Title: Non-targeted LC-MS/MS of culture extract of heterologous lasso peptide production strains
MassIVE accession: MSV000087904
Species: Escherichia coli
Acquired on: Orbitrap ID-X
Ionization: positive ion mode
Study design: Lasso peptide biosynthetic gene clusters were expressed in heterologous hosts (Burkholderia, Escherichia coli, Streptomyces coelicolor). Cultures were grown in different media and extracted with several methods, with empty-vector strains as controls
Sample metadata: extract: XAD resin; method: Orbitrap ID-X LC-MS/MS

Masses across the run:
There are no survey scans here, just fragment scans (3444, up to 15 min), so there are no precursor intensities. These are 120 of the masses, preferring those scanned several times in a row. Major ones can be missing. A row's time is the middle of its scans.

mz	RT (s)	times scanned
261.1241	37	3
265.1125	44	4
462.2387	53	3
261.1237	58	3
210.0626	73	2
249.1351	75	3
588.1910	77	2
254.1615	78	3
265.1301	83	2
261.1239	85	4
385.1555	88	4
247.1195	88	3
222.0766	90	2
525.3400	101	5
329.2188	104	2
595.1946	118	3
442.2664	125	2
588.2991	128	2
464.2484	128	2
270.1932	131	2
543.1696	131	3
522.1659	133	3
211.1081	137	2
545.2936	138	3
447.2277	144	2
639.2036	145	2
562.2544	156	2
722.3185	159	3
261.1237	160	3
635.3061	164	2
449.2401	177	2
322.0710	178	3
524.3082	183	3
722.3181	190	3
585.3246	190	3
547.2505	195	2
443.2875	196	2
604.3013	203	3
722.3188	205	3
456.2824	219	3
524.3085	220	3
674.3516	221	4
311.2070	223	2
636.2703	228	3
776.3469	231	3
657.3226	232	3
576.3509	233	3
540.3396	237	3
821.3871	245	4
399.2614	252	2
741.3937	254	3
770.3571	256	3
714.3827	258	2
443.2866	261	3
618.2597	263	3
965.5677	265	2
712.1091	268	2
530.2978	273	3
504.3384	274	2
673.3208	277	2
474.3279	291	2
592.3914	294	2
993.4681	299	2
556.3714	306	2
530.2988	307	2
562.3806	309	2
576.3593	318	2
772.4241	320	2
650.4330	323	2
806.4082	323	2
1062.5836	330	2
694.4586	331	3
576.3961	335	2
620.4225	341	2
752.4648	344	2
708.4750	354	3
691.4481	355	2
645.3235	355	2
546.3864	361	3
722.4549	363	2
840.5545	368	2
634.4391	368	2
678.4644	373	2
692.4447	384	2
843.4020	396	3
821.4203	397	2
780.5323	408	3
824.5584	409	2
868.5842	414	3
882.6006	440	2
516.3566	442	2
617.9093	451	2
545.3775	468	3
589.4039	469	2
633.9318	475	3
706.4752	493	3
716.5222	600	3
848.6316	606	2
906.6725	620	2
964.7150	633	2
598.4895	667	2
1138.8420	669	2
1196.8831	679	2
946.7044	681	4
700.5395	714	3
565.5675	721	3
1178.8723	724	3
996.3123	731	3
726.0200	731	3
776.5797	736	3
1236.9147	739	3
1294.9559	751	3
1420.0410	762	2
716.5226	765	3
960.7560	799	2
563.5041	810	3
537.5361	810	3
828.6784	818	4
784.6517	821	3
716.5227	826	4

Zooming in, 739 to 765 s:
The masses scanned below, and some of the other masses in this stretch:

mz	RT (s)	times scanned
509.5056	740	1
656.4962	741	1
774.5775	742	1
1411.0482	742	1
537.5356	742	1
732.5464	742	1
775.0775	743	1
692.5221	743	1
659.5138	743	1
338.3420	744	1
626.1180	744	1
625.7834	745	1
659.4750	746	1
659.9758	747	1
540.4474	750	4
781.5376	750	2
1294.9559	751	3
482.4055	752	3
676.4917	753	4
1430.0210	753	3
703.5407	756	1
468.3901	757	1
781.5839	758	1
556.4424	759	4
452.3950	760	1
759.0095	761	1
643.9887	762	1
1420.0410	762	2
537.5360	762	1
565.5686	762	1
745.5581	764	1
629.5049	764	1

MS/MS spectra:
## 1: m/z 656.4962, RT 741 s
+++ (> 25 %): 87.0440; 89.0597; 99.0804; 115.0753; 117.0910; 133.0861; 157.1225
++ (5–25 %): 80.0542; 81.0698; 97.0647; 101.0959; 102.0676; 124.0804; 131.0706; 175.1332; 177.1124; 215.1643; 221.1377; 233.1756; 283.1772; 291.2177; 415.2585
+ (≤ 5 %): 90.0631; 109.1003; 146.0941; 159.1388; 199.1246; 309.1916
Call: Ion C33H70NO11+, likely [M+NH4]+ of C33H66O11; structure open. Estimated probability 0.81. Likely class: Organooxygen compounds.
Chance of each structure for C33H66O11 [M+NH4]+: C=CCOCC(C)OCC(C)OCC(C)OCC(C)OCC(C)OCC(C)OCC(C)OCC(C)OCC(C)OCC(C)O (in silico): 15% | C=CCOC(C)COC(C)COC(C)COC(C)COC(C)COC(C)COC(C)COC(C)COC(C)COC(C)CO (in silico): 5% | not listed: 80%

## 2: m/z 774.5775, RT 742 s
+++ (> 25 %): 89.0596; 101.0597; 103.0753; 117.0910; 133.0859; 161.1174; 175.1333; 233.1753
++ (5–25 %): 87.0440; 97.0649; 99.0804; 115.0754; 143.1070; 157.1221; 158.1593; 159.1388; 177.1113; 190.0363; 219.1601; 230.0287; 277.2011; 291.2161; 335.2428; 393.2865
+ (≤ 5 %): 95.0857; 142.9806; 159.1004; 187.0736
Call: Fragments with one fitting formula: 161.1174 C8H17O3+, 117.0910 C6H13O2+, 103.0753 C5H11O2+, 101.0597 C5H9O2+, 89.0596 C4H9O2+. Formula: undetermined. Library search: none.

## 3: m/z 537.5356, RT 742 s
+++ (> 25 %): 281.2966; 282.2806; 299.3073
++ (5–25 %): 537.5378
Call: [M+H]+ of C34H68N2O2; a weak lead is N-[2-(hexadecanoylamino)ethyl]hexadecanamide, CCCCCCCCCCCCCCCC(=O)NCCNC(=O)CCCCCCCCCCCCCCC or something close to it. Estimated probability 0.61. Likely class: Fatty Acyls. This scan alone may not settle the call.

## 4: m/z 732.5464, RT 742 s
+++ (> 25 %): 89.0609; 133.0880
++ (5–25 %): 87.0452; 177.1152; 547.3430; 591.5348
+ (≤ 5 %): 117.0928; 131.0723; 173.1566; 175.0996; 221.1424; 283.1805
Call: Ion formula probably C36H78NO13+. This scan alone may not settle the call.

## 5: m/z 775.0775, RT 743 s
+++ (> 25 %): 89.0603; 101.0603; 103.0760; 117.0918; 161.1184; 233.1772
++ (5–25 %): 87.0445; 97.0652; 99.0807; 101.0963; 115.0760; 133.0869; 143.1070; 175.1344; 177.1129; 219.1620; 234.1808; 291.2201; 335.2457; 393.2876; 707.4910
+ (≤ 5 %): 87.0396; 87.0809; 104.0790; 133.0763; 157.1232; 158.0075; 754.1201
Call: Fragments with one fitting formula: 117.0918 C6H13O2+, 115.0760 C6H11O2+, 103.0760 C5H11O2+, 101.0603 C5H9O2+, 89.0603 C4H9O2+. Formula: undetermined. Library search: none.

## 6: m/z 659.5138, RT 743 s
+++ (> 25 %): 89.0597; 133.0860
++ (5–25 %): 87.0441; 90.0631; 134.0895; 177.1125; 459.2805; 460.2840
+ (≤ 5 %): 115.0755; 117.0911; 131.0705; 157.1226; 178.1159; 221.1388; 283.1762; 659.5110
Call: Ion formula probably C33H72NO11+. The selected precursor is its M+1 isotope peak. Estimated probability 0.76.

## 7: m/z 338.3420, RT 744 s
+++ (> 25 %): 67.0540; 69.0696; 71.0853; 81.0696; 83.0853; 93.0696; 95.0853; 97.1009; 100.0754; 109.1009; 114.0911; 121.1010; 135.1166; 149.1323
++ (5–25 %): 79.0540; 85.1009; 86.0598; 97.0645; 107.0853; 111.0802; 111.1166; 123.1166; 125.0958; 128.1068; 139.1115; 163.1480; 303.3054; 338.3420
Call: Losses from the precursor: H2O + NH3 to 303.3054. Ion C22H44NO+, likely [M+H]+ of C22H43NO; structure open. Estimated probability 0.95. Likely class: Fatty Acyls.

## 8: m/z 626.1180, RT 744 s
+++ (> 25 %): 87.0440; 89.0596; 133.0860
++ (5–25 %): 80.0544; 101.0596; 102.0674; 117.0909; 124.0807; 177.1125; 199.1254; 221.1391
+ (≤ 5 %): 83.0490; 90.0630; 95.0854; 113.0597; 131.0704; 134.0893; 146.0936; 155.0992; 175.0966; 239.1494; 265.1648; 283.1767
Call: Fragments with one fitting formula: 117.0909 C6H13O2+, 101.0596 C5H9O2+, 89.0596 C4H9O2+, 87.0440 C4H7O2+. Formula: undetermined. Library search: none.

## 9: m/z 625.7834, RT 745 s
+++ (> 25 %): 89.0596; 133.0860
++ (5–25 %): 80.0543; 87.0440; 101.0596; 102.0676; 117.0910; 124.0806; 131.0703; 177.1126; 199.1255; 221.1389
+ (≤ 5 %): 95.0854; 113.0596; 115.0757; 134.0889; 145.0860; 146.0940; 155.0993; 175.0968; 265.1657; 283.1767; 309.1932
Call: Fragments with one fitting formula: 131.0703 C6H11O3+, 117.0910 C6H13O2+, 101.0596 C5H9O2+, 89.0596 C4H9O2+, 87.0440 C4H7O2+. Formula: undetermined. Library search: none.

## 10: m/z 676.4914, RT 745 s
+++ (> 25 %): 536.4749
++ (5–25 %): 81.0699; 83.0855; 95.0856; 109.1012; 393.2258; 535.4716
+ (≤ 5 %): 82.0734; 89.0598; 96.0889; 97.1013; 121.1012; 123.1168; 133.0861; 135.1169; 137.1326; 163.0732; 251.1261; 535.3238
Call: Assigned product ions: 95.0856 C7H11+, 81.0699 C6H9+. Ion formula C36H71NO8P+; adduct and structure open.

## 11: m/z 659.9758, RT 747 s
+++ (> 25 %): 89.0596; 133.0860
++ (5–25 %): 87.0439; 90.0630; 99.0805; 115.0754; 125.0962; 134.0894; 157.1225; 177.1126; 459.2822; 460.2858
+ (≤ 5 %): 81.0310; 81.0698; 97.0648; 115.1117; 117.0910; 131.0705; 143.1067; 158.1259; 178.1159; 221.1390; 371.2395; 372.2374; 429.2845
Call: Fragments with one fitting formula: 157.1225 C9H17O2+, 115.0754 C6H11O2+, 99.0805 C6H11O+, 89.0596 C4H9O2+, 87.0439 C4H7O2+. Formula: undetermined. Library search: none.

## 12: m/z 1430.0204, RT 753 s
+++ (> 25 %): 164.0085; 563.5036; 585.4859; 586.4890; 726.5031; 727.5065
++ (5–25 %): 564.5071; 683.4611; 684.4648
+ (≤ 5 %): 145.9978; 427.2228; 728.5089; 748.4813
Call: Ion formula probably C76H148N2NaO16P2+. Some main peaks are unassigned, so the spectrum may be mixed.

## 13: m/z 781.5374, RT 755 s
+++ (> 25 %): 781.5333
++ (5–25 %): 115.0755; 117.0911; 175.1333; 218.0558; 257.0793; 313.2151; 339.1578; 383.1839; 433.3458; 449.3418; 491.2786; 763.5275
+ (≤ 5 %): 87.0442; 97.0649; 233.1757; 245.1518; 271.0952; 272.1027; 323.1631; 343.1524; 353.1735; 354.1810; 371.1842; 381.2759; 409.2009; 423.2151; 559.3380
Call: Losses from the precursor: H2O to 763.5275. Fragments with one fitting formula: 117.0911 C6H13O2+, 115.0755 C6H11O2+, 97.0649 C6H9O+, 87.0442 C4H7O2+. Formula: undetermined. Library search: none.

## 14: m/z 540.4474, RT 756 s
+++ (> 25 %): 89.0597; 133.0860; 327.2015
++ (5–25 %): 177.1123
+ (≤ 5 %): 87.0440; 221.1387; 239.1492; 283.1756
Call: [M+NH4]+ of C28H58O8; a weak lead is CCCCCCCCCCCCCCOCCOCCOCCOCCOCCOCCOCCO or something close to it. Estimated probability 0.61. Likely class: Organooxygen compounds.

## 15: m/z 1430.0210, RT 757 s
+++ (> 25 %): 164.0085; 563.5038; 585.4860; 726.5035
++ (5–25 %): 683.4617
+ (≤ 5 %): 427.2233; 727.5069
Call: Ion formula probably C76H148N2NaO16P2+. Some main peaks are unassigned, so the spectrum may be mixed.

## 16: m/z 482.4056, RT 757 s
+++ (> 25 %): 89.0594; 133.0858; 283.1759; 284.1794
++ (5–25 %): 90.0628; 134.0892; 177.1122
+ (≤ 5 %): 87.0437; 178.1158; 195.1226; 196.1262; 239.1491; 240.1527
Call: Ion C25H56NO7+, likely [M+NH4]+ of C25H52O7; structure open. Estimated probability 0.85. Likely class: Organooxygen compounds.
Chance of each structure for C25H52O7 [M+NH4]+: CCCCCCCCCCCCCOCCOCCOCCOCCOCCOCCO: 27% | CCCCCCCCCCCC(C)OCCOCCOCCOCCOCCOCCO (in silico): 8% | not listed: 65%

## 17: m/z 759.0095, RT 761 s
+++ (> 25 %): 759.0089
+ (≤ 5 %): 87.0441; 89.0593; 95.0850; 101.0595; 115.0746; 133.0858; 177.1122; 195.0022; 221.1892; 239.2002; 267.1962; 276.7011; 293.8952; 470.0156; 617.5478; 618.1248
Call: Fragments with one fitting formula: 95.0850 C7H11+, 89.0593 C4H9O2+, 87.0441 C4H7O2+. Formula: undetermined. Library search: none.

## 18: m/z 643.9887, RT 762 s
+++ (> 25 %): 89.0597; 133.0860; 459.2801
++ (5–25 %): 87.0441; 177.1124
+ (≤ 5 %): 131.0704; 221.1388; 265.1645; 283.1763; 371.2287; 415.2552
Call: Fragments with one fitting formula: 89.0597 C4H9O2+, 87.0441 C4H7O2+. Formula: undetermined. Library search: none.

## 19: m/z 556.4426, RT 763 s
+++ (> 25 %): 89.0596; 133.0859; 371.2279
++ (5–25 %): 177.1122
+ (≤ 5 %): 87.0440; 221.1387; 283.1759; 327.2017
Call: Fragment formulas: 371.2279 C16H35O9+, 177.1122 C8H17O4+, 89.0596 C4H9O2+, 87.0440 C4H7O2+. Likely Octaethylene glycol monododecyl ether, CCCCCCCCCCCCOCCOCCOCCOCCOCCOCCOCCOCCO or a close isomer (C28H58O9, [M+NH4]+). Estimated probability 0.71. Likely class: Organooxygen compounds.

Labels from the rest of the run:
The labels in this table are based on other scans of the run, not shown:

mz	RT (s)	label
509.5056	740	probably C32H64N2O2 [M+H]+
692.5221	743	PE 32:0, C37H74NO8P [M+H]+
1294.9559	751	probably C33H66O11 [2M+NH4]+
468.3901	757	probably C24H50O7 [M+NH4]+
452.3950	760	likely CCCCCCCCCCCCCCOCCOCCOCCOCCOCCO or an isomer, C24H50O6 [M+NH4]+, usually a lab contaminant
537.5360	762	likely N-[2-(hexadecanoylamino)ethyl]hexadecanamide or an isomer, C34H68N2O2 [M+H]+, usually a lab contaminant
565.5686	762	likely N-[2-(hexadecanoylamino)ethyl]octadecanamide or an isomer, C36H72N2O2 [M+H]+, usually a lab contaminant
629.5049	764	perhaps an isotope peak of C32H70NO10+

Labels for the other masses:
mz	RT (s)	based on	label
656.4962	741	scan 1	probably C33H66O11 [M+NH4]+
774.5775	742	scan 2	unknown
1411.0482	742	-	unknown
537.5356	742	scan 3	tentatively N-[2-(hexadecanoylamino)ethyl]hexadecanamide or an isomer, C34H68N2O2 [M+H]+, usually a lab contaminant
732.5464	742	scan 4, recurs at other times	tentatively C36H78NO13+ (perhaps background, or a peak's tail)
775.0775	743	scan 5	unknown
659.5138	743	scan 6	perhaps an isotope peak of C33H72NO11+
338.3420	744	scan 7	probably C22H43NO [M+H]+
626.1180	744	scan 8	unknown
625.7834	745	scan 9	unknown
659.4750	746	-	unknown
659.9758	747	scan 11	unknown
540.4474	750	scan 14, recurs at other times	tentatively CCCCCCCCCCCCCCOCCOCCOCCOCCOCCOCCOCCO or an isomer, C28H58O8 [M+NH4]+, usually a lab contaminant (perhaps background, or a peak's tail)
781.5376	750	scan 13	unknown
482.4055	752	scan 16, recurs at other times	probably C25H52O7 [M+NH4]+ (perhaps background, or a peak's tail)
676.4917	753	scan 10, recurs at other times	probably C36H71NO8P+ (perhaps background, or a peak's tail)
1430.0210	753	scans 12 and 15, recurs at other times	tentatively C76H148N2NaO16P2+ (the spectrum may be mixed) (perhaps background, or a peak's tail)
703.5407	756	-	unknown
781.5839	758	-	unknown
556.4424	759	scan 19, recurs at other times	likely Octaethylene glycol monododecyl ether or an isomer, C28H58O9 [M+NH4]+, usually a lab contaminant (perhaps background, or a peak's tail)
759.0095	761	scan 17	unknown
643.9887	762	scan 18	unknown
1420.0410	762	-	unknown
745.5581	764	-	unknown